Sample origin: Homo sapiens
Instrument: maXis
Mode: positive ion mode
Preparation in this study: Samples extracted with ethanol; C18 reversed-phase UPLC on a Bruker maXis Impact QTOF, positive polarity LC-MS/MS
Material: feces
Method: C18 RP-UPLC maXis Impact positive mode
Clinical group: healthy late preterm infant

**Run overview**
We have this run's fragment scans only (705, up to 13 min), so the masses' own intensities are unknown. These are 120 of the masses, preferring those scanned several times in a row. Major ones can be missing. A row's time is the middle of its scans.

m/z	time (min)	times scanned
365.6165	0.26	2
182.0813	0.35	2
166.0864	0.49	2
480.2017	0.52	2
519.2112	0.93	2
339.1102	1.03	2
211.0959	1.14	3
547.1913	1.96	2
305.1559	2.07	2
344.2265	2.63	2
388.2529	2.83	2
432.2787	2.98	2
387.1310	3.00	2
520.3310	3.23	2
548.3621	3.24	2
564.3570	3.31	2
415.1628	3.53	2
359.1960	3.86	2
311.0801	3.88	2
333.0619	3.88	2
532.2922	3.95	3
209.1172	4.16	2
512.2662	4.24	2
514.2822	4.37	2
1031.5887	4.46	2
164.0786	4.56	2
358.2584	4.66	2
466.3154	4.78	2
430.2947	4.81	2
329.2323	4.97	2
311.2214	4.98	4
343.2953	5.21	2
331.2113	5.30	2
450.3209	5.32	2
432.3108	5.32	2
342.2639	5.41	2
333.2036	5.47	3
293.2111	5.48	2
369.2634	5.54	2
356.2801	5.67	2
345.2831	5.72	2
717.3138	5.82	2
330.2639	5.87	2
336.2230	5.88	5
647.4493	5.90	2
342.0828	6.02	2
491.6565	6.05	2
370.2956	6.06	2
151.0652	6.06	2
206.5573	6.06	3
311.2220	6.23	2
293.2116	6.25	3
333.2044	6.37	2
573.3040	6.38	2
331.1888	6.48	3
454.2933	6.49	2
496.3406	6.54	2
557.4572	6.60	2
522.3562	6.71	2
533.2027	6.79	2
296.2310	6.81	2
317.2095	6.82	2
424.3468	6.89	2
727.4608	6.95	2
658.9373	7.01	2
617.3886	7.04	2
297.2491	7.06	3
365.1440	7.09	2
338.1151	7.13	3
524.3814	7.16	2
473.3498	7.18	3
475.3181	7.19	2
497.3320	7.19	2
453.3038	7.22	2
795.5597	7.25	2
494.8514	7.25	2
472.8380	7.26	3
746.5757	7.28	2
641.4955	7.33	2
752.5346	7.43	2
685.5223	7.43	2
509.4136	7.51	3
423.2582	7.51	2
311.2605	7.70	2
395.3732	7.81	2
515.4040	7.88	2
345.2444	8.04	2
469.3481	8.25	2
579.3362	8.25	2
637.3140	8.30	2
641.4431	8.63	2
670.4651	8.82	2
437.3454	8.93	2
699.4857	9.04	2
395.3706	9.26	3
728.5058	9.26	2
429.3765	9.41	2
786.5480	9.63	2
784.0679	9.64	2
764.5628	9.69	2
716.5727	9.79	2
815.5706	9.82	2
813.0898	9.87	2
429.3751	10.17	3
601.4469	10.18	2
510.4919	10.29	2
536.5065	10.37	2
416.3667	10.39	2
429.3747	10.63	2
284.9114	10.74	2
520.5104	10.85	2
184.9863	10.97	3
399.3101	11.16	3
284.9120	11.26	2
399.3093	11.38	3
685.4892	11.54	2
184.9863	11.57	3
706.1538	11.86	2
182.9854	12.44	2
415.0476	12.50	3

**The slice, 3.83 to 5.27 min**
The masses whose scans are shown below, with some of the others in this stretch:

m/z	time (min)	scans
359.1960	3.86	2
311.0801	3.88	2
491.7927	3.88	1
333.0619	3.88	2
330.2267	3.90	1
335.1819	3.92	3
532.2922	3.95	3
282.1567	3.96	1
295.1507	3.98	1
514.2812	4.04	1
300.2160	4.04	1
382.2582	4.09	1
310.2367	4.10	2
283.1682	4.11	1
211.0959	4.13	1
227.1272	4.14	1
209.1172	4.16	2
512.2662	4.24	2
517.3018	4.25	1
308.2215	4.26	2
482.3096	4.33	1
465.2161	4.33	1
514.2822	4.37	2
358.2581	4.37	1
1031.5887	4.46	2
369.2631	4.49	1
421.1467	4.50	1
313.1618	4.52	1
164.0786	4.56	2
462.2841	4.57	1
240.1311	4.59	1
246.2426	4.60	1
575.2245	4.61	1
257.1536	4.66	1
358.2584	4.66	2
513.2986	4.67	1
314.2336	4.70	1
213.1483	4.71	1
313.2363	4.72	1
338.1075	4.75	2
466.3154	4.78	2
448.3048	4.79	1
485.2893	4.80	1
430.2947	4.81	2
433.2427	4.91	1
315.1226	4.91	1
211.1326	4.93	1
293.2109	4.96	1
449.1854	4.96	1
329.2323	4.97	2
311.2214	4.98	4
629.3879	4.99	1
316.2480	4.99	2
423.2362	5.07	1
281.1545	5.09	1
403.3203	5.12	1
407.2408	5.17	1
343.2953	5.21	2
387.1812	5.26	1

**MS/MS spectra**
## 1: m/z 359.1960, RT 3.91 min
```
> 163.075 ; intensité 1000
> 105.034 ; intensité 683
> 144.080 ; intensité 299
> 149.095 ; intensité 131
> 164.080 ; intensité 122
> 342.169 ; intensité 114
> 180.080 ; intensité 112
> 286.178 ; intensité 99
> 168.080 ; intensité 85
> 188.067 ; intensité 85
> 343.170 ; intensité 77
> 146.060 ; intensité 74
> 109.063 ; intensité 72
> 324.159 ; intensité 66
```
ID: Ion formula probably C20H27N2O4+.
Peak assignments: 105.034 C7H5O+; 144.080 C10H10N+; 146.060 C9H8NO+; 149.095 C10H13O+; 163.075 C10H11O2+ (C10H16N2O2 lost); 168.080 C12H10N+ (C8H17NO4 lost); 180.080 C13H10N+ (C7H17NO4 lost); 286.178 C18H24NO2+ (C2H3NO2 lost); 324.159 C20H22NO3+ (H2O + NH3 lost); 342.169 C20H24NO4+ (NH3 lost)

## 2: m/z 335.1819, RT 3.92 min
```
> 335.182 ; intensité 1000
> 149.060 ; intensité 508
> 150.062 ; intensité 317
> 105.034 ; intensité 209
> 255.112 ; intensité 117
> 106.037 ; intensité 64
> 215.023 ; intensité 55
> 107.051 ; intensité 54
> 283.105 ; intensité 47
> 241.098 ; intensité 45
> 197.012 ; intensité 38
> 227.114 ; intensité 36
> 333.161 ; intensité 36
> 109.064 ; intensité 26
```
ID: Reads as calcium adduct ion (CaC17H31N2S+).

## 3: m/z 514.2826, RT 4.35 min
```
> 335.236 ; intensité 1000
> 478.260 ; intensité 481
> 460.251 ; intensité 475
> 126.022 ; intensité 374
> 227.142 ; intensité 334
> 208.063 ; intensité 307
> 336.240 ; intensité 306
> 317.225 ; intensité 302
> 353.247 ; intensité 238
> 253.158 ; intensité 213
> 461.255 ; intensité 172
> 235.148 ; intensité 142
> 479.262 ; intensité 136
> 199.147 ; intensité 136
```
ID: Tentatively 7-oxo-taurodeoxycholate, CC(CCC(=O)NCCS(=O)(=O)O)C1CCC2C3C(=O)CC4CC(O)CCC4(C)C3CC(O)C12C (C26H43NO7S, [M+H]+). Class: Steroids and steroid derivatives.
Possible structures for C26H43NO7S [M+H]+ (probability): 7-oxo-taurodeoxycholate, CC(CCC(=O)NCCS(=O)(=O)O)C1CCC2C3C(=O)CC4CC(O)CCC4(C)C3CC(O)C12C: 52%; not listed: 48%
Peak assignments: 126.022 C2H8NO3S+; 199.147 C15H19+; 208.063 C7H14NO4S+; 227.142 C16H19O+; 235.148 C18H19+; 253.158 C18H21O+; 317.225 C24H29+; 335.236 C24H31O+; 353.247 C24H33O2+; 460.251 C26H38NO4S+ (3 H2O lost); 478.260 C26H40NO5S+ (2 H2O lost)

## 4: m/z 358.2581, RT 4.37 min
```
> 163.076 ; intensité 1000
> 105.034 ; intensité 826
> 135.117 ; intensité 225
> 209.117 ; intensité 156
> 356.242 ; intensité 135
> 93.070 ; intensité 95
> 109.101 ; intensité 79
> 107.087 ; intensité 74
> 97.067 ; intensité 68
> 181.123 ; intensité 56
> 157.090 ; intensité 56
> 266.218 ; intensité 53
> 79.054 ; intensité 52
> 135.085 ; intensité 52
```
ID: Ion formula C19H36NO5+; adduct and structure open. This scan alone may not settle the call.
Peak assignments: 79.054 C6H7+; 93.070 C7H9+; 105.034 C7H5O+; 109.101 C8H13+; 135.117 C10H15+; 163.076 C10H11O2+; 181.123 C11H17O2+ (C8H19NO3 lost)

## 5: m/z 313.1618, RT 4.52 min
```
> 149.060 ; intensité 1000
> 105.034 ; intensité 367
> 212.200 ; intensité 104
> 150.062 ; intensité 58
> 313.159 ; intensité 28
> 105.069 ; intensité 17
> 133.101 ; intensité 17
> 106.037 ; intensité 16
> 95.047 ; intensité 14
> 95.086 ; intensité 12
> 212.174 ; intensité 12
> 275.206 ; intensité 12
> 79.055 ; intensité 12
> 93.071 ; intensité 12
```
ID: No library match. Formula: undetermined.

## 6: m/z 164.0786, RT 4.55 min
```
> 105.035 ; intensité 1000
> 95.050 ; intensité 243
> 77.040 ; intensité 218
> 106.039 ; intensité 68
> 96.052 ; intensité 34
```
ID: Ion formula C10H11O2+; adduct and structure open. The selected precursor is its M+1 isotope peak.

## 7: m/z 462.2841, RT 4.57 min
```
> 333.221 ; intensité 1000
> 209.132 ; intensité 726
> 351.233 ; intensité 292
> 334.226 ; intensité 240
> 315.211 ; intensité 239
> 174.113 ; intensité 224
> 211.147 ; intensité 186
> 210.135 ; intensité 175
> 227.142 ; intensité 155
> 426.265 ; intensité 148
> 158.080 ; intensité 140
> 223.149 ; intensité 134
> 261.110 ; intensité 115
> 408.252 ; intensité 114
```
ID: Ion C26H40NO6+, likely [M+H]+ of C26H39NO6; structure open. Class: Steroids and steroid derivatives.
Possible structures for C26H39NO6 [M+H]+ (probability): CC(CCC(=O)NCC(=O)O)C1CCC2C3C(O)CC4CC(=O)C=CC4(C)C3CC(O)C12C (in silico): 10%; not listed: 90%
Peak assignments: 158.080 C7H12NO3+; 174.113 C8H16NO3+; 209.132 C16H17+; 211.147 C16H19+; 223.149 C17H19+; 227.142 C16H19O+; 261.110 C15H17O4+; 315.211 C24H27+; 333.221 C24H29O+; 351.233 C24H31O2+; 408.252 C26H34NO3+ (3 H2O lost); 426.265 C26H36NO4+ (2 H2O lost)

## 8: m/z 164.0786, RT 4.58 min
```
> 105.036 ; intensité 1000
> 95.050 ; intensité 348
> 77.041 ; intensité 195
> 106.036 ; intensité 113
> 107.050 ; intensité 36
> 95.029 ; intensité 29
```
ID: Ion formula C10H11O2+; adduct and structure open. The selected precursor is its M+1 isotope peak.

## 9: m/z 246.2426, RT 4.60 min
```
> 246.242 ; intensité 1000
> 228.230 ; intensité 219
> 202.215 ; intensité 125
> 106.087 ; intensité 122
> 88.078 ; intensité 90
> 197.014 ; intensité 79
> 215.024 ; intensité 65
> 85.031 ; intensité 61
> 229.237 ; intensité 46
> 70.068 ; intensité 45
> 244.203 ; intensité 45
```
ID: Ion formula C14H32NO2+; adduct and structure open. This scan alone may not settle the call.

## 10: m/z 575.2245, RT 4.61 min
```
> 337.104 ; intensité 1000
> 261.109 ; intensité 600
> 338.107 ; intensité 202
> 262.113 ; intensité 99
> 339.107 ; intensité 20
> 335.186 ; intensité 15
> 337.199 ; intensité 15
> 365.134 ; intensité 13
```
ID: Ion formula probably C31H36NaO9+.
Peak assignments: 261.109 C13H18NaO4+

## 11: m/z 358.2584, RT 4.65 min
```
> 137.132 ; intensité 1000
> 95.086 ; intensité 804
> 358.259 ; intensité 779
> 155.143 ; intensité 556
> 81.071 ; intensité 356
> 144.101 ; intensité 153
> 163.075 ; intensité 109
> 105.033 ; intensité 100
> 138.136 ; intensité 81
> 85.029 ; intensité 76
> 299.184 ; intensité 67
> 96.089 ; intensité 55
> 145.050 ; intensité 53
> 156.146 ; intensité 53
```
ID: Ion C19H36NO5+, likely [M+H]+ of C19H35NO5; structure open.
Peak assignments: 81.071 C6H9+; 85.029 C4H5O2+; 95.086 C7H11+; 105.033 C7H5O+; 137.132 C10H17+; 144.101 C7H14NO2+; 145.050 C6H9O4+; 155.143 C10H19O+; 163.075 C10H11O2+; 299.184 C16H27O5+ (C3H9N lost); 358.259 C19H36NO5+ (precursor)

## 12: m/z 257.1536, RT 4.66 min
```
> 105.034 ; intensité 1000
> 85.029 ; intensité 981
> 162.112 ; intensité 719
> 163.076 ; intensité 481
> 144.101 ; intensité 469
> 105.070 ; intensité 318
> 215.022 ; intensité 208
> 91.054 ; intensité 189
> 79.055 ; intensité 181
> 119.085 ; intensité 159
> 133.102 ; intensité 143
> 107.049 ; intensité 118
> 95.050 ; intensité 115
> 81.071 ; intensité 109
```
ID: Ion formula C17H21O2+; adduct and structure open. This scan alone may not settle the call.
Peak assignments: 79.055 C6H7+ (C11H14O2 lost); 81.071 C6H9+ (C11H12O2 lost); 85.029 C4H5O2+ (C13H16 lost); 91.054 C7H7+ (C10H14O2 lost); 95.050 C6H7O+ (C11H14O lost); 105.034 C7H5O+ (C10H16O lost); 105.070 C8H9+ (C9H12O2 lost); 107.049 C7H7O+ (C10H14O lost); 119.085 C9H11+ (C8H10O2 lost); 133.102 C10H13+ (C7H8O2 lost); 163.076 C10H11O2+ (C7H10 lost)

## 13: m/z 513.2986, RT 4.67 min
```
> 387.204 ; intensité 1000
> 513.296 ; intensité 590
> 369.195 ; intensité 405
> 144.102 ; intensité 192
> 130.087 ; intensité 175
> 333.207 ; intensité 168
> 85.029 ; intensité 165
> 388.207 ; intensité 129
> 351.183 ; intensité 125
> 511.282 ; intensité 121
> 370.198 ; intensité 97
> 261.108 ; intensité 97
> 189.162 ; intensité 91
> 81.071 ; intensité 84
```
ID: Ion formula probably C26H45N2O6S+. Another ion of the same compound would help confirm this.
Peak assignments: 81.071 C6H9+; 85.029 C4H5O2+; 130.087 C6H12NO2+; 144.102 C7H14NO2+; 513.296 C26H45N2O6S+ (precursor)

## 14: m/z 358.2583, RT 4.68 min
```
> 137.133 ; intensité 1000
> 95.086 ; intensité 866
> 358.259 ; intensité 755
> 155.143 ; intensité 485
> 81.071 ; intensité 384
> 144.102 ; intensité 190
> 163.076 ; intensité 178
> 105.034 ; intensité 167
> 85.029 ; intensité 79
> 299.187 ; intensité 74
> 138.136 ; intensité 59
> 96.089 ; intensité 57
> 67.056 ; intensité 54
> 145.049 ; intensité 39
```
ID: Ion C19H36NO5+, likely [M+H]+ of C19H35NO5; structure open.
Peak assignments: 81.071 C6H9+; 85.029 C4H5O2+; 95.086 C7H11+; 105.034 C7H5O+; 137.133 C10H17+; 144.102 C7H14NO2+; 155.143 C10H19O+; 163.076 C10H11O2+; 299.187 C16H27O5+ (C3H9N lost); 358.259 C19H36NO5+ (precursor)

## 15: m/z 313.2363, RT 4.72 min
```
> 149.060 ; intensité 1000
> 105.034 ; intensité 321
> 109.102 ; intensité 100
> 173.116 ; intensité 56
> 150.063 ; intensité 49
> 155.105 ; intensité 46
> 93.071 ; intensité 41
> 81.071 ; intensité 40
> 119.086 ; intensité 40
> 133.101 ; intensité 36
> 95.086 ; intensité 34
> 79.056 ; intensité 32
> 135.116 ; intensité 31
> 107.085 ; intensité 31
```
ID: Ion C18H33O4+, likely [M+H]+ of C18H32O4; structure open. This scan alone may not settle the call.
Peak assignments: 105.034 C7H5O+; 109.102 C8H13+; 149.060 C9H9O2+; 155.105 C9H15O2+ (C9H18O2 lost); 173.116 C9H17O3+ (C9H16O lost)

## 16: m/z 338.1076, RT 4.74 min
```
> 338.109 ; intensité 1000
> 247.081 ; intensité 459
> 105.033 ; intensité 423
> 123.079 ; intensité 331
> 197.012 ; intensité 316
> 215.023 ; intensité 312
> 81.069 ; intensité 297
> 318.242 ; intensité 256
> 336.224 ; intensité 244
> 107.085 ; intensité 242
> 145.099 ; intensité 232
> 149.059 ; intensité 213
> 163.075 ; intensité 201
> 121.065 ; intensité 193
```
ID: Ion formula probably C18H18NaO5+. The selected precursor is its M+1 isotope peak.

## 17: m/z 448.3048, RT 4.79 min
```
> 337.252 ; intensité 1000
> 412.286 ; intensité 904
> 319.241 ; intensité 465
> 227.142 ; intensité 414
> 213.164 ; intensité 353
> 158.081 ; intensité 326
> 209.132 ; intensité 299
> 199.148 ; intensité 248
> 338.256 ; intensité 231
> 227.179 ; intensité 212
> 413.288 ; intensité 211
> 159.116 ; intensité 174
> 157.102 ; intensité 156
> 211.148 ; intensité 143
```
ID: glycocholic acid, C26H43NO6, [M+H-H2O]+, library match (level 2). SMILES CC(CCC(=O)NCC(=O)O)C1CCC2C3C(O)CC4CC(O)CCC4(C)C3CC(O)C12C. Class: Lipids and lipid-like molecules > Steroids and steroid derivatives.
Peak assignments: 157.102 C12H13+; 158.081 C7H12NO3+; 159.116 C12H15+; 199.148 C15H19+; 209.132 C16H17+; 211.148 C16H19+; 213.164 C16H21+; 227.142 C16H19O+; 227.179 C17H23+; 319.241 C24H31+; 337.252 C24H33O+; 412.286 C26H38NO3+ (2 H2O lost)

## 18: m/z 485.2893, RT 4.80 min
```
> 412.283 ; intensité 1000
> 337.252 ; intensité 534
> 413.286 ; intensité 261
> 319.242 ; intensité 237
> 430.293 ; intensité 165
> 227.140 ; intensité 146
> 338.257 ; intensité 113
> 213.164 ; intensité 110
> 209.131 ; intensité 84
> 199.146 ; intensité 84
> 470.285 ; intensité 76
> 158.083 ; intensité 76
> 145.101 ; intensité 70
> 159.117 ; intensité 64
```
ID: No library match. Formula: undetermined. Low-mass fragments fit 159.117 C12H15+, 145.101 C11H13+.

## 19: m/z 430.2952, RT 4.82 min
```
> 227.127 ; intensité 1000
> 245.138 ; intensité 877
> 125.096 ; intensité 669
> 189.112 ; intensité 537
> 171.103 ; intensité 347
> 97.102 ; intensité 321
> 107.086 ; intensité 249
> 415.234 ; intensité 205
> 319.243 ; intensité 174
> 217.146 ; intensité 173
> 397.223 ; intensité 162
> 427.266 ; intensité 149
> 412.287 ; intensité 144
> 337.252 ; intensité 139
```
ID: Appears at about the same time as scan 17, and together they fit one molecule, C26H43NO6, as [M+H-H2O]+ there and [M+H-2H2O]+ here. So this ion is probably C26H40NO4+.
Peak assignments: 97.102 C7H13+; 107.086 C8H11+; 125.096 C8H13O+; 189.112 C9H17O4+; 227.127 C12H19O4+; 319.243 C24H31+; 337.252 C24H33O+ (C2H7NO3 lost); 412.287 C26H38NO3+ (H2O lost)

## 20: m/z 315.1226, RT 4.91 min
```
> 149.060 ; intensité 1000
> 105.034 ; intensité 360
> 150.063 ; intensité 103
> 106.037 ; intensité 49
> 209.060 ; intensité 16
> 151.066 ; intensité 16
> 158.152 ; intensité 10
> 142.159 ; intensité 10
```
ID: Tentatively Diethylene glycol dibenzoate, O=C(OCCOCCOC(=O)c1ccccc1)c1ccccc1 (C18H18O5, [M+H]+).
Possible structures for C18H18O5 [M+H]+ (probability): Diethylene glycol dibenzoate, O=C(OCCOCCOC(=O)c1ccccc1)c1ccccc1: 56%; not listed: 44%
Peak assignments: 105.034 C7H5O+; 149.060 C9H9O2+ (C9H10O3 lost)

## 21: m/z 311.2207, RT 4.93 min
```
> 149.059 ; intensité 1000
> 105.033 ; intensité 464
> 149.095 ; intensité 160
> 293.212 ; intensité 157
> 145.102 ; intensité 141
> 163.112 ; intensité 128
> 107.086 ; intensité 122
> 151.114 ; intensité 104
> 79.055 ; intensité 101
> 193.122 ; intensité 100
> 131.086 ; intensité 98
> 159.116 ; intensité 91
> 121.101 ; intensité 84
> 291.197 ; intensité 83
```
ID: Ion C18H31O4+, likely [M+H]+ of C18H30O4; structure open.
Peak assignments: 79.055 C6H7+; 105.033 C7H5O+; 107.086 C8H11+; 121.101 C9H13+ (C9H18O4 lost); 131.086 C10H11+; 145.102 C11H13+; 149.059 C9H9O2+; 149.095 C10H13O+ (C8H18O3 lost); 159.116 C12H15+; 163.112 C11H15O+ (C7H16O3 lost); 193.122 C12H17O2+ (C6H14O2 lost); 293.212 C18H29O3+ (H2O lost)

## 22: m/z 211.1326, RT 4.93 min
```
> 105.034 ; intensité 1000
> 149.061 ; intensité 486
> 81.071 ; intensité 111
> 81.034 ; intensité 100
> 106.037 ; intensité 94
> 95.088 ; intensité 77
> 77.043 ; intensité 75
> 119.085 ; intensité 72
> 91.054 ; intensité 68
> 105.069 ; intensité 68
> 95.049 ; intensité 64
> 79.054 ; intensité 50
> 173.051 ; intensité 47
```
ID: Ion C12H19O3+, likely [M+H]+ of C12H18O3; structure open.
Peak assignments: 79.054 C6H7+ (C6H12O3 lost); 81.034 C5H5O+ (C7H14O2 lost); 81.071 C6H9+ (C6H10O3 lost); 91.054 C7H7+ (C5H12O3 lost); 95.049 C6H7O+ (C6H12O2 lost); 105.034 C7H5O+; 105.069 C8H9+ (C4H10O3 lost); 119.085 C9H11+ (C3H8O3 lost); 149.061 C9H9O2+

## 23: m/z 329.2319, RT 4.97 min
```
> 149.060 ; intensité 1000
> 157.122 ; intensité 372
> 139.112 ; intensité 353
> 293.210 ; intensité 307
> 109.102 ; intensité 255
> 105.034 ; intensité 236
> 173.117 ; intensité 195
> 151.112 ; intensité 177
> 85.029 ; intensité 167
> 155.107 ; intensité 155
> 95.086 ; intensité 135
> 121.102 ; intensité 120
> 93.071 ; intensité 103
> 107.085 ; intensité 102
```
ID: Tentatively the lipid FA 18:2;O3 (C18H32O5, [M+H]+).
Peak assignments: 85.029 C4H5O2+; 93.071 C7H9+; 95.086 C7H11+; 105.034 C7H5O+; 107.085 C8H11+; 109.102 C8H13+; 121.102 C9H13+; 139.112 C9H15O+ (C9H18O4 lost); 149.060 C9H9O2+; 151.112 C10H15O+ (C8H18O4 lost); 155.107 C9H15O2+ (C9H18O3 lost); 157.122 C9H17O2+ (C9H16O3 lost); 173.117 C9H17O3+ (C9H16O2 lost); 293.210 C18H29O3+ (2 H2O lost)

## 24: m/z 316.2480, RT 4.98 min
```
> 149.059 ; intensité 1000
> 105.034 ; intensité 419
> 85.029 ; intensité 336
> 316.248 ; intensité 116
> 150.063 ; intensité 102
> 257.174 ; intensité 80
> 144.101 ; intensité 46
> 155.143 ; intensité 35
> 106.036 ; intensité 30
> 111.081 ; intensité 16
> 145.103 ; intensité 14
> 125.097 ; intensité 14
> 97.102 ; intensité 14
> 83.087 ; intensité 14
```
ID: Ion formula probably C17H34NO4+.
Peak assignments: 85.029 C4H5O2+; 105.034 C7H5O+; 144.101 C7H14NO2+ (C10H20O2 lost); 149.059 C9H9O2+; 257.174 C14H25O4+ (C3H9N lost); 316.248 C17H34NO4+ (precursor)

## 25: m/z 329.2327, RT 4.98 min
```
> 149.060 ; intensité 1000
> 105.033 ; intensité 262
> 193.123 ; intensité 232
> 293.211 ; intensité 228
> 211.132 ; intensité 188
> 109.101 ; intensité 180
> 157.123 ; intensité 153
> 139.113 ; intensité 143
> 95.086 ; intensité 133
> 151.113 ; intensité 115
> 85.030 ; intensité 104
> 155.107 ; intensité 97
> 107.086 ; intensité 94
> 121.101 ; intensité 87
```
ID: Tentatively the lipid FA 18:2;O3 (C18H32O5, [M+H]+).
Peak assignments: 95.086 C7H11+; 105.033 C7H5O+; 107.086 C8H11+; 109.101 C8H13+; 121.101 C9H13+; 139.113 C9H15O+ (C9H18O4 lost); 149.060 C9H9O2+; 151.113 C10H15O+ (C8H18O4 lost); 155.107 C9H15O2+ (C9H18O3 lost); 157.123 C9H17O2+ (C9H16O3 lost); 211.132 C12H19O3+ (C6H14O2 lost); 293.211 C18H29O3+ (2 H2O lost)

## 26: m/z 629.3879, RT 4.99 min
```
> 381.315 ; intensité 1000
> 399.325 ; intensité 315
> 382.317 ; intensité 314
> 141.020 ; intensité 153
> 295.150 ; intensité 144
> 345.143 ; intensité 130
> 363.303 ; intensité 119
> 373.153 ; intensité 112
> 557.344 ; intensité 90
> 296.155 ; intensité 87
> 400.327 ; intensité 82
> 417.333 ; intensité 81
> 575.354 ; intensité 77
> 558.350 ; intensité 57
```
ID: Ion C33H57O11+, likely [M+H]+ of C33H56O11; structure open. Much of the strong signal is not assigned to this ion.

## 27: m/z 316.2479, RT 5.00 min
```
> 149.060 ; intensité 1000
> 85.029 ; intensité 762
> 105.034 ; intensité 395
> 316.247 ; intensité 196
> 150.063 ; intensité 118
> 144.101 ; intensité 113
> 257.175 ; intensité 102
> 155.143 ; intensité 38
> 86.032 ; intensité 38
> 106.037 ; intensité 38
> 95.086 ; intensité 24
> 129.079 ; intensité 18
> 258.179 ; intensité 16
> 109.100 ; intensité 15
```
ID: Level 3: CAR 10:0 | C17H33NO4 | [M+H]+.
Peak assignments: 85.029 C4H5O2+; 105.034 C7H5O+; 144.101 C7H14NO2+ (C10H20O2 lost); 149.060 C9H9O2+; 257.175 C14H25O4+ (C3H9N lost); 316.247 C17H34NO4+ (precursor)

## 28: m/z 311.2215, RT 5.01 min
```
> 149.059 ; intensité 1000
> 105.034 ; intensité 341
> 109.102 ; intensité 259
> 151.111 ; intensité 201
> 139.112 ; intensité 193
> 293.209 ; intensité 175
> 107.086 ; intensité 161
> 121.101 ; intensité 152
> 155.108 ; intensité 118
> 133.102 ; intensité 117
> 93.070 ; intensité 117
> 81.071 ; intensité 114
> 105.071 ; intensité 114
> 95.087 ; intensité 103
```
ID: Appears at about the same time as scan 23, and the two masses fit one molecule, C18H32O5, as [M+H]+ there and [M+H-H2O]+ here. That would make the ion C18H31O4+.
Possible structures for C18H30O4 [M+H]+ (probability): Sterebin A, CC(=O)C=CC1C(C)(O)C(O)C(O)C2C(C)(C)CCCC21C: 26%; not listed: 74%
Peak assignments: 81.071 C6H9+; 93.070 C7H9+; 95.087 C7H11+; 105.034 C7H5O+; 105.071 C8H9+; 107.086 C8H11+; 109.102 C8H13+; 121.101 C9H13+ (C9H18O4 lost); 133.102 C10H13+ (C8H18O4 lost); 139.112 C9H15O+ (C9H16O3 lost); 149.059 C9H9O2+; 151.111 C10H15O+ (C8H16O3 lost); 155.108 C9H15O2+ (C9H16O2 lost); 293.209 C18H29O3+ (H2O lost)

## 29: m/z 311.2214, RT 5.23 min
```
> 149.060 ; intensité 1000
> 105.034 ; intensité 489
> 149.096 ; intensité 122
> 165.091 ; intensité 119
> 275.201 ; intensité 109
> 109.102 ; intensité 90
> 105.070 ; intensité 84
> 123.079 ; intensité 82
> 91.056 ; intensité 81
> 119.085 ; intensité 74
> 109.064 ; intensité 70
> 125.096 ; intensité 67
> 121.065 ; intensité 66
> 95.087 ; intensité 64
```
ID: This mass peaks at the same time as that of scan 23, and the two masses fit one molecule, C18H32O5, as [M+H]+ there and [M+H-H2O]+ here. The ion is then C18H31O4+.
Peak assignments: 95.087 C7H11+; 105.034 C7H5O+; 105.070 C8H9+; 109.064 C7H9O+; 109.102 C8H13+; 119.085 C9H11+ (C9H20O4 lost); 121.065 C8H9O+ (C10H22O3 lost); 123.079 C8H11O+ (C10H20O3 lost); 125.096 C8H13O+ (C10H18O3 lost); 149.060 C9H9O2+; 149.096 C10H13O+ (C8H18O3 lost); 165.091 C10H13O2+ (C8H18O2 lost); 275.201 C18H27O2+ (2 H2O lost)

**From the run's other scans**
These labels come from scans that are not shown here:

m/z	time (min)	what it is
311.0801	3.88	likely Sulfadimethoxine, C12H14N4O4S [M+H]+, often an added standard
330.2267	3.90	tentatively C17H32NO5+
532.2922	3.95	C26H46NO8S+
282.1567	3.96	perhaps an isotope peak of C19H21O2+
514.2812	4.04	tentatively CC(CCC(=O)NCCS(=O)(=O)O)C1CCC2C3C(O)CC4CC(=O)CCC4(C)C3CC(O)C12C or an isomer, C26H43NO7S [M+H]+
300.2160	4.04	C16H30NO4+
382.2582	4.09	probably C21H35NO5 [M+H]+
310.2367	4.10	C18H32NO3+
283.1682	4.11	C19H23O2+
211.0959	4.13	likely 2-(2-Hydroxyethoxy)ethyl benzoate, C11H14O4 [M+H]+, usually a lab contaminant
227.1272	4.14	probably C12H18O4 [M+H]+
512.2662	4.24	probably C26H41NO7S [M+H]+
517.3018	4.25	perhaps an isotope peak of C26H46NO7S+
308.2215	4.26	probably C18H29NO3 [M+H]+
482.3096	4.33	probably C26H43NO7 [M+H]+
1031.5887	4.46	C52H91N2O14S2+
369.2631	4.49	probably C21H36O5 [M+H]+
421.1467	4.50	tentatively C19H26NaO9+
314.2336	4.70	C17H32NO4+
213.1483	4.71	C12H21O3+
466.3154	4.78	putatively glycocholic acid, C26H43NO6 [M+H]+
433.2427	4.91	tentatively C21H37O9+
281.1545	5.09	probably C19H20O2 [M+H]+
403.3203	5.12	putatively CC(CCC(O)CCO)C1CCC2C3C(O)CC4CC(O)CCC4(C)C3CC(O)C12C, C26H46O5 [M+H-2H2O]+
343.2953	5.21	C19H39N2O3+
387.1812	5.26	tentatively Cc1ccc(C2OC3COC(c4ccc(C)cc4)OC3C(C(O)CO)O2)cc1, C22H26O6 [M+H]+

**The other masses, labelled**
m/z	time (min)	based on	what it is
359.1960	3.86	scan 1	tentatively C20H27N2O4+
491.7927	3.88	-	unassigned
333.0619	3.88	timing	probably [M+Na]+ of the molecule that gives 311.0801 (likely Sulfadimethoxine), often an added standard
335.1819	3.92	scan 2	probably a calcium adduct ion
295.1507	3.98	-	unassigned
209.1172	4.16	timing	probably [M+H-H2O]+ of the molecule that gives 227.1272 (C12H18O4)
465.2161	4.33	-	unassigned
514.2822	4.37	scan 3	tentatively 7-oxo-taurodeoxycholate, C26H43NO7S [M+H]+
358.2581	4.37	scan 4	probably C19H36NO5+
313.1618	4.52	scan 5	unassigned
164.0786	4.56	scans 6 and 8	perhaps an isotope peak of C10H11O2+
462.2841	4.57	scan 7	probably C26H39NO6 [M+H]+
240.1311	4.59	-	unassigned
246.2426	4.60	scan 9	probably C14H32NO2+
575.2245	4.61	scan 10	tentatively C31H36NaO9+
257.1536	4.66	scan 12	probably C17H21O2+
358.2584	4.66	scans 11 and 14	probably C19H35NO5 [M+H]+
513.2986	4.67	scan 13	tentatively C26H45N2O6S+
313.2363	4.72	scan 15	probably C18H32O4 [M+H]+
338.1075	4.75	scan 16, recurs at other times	perhaps an isotope peak of C18H18NaO5+ (perhaps background, or a peak's tail)
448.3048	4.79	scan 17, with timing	probably [M+H-H2O]+ of the molecule that gives 466.3154 (putatively glycocholic acid)
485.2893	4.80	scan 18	unassigned
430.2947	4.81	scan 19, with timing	probably [M+H-2H2O]+ of the molecule that gives 466.3154 (putatively glycocholic acid)
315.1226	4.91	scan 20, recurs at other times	tentatively Diethylene glycol dibenzoate, C18H18O5 [M+H]+, usually a lab contaminant (perhaps background, or a peak's tail)
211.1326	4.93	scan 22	probably C12H18O3 [M+H]+
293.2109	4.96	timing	probably [M+H-2H2O]+ of the molecule that gives 329.2323 (tentatively FA 18:2;O3)
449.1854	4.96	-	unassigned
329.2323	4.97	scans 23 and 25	tentatively FA 18:2;O3, C18H32O5 [M+H]+
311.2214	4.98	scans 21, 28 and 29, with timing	probably [M+H-H2O]+ of the molecule that gives 329.2323 (tentatively FA 18:2;O3)
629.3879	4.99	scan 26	probably C33H56O11 [M+H]+ (the spectrum may be mixed)
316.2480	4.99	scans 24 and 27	CAR 10:0, C17H33NO4 [M+H]+
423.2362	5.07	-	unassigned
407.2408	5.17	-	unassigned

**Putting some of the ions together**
- At 3.88 min, 2 masses probably come from one molecule, likely Sulfadimethoxine (C12H14N4O4S), often an added standard: 311.0801 [M+H]+ and 333.0619 [M+Na]+.
- At 4.14 min, 2 masses probably come from one molecule, C12H18O4: 227.1272 [M+H]+ and 209.1172 [M+H-H2O]+.
- At 4.78 min, 3 masses probably come from one molecule, putatively glycocholic acid (C26H43NO6): 466.3154 [M+H]+, 448.3048 [M+H-H2O]+ and 430.2947 [M+H-2H2O]+.
- At 4.97 min, 3 masses probably come from one molecule, tentatively FA 18:2;O3 (C18H32O5): 329.2323 [M+H]+, 311.2214 [M+H-H2O]+ and 293.2109 [M+H-2H2O]+.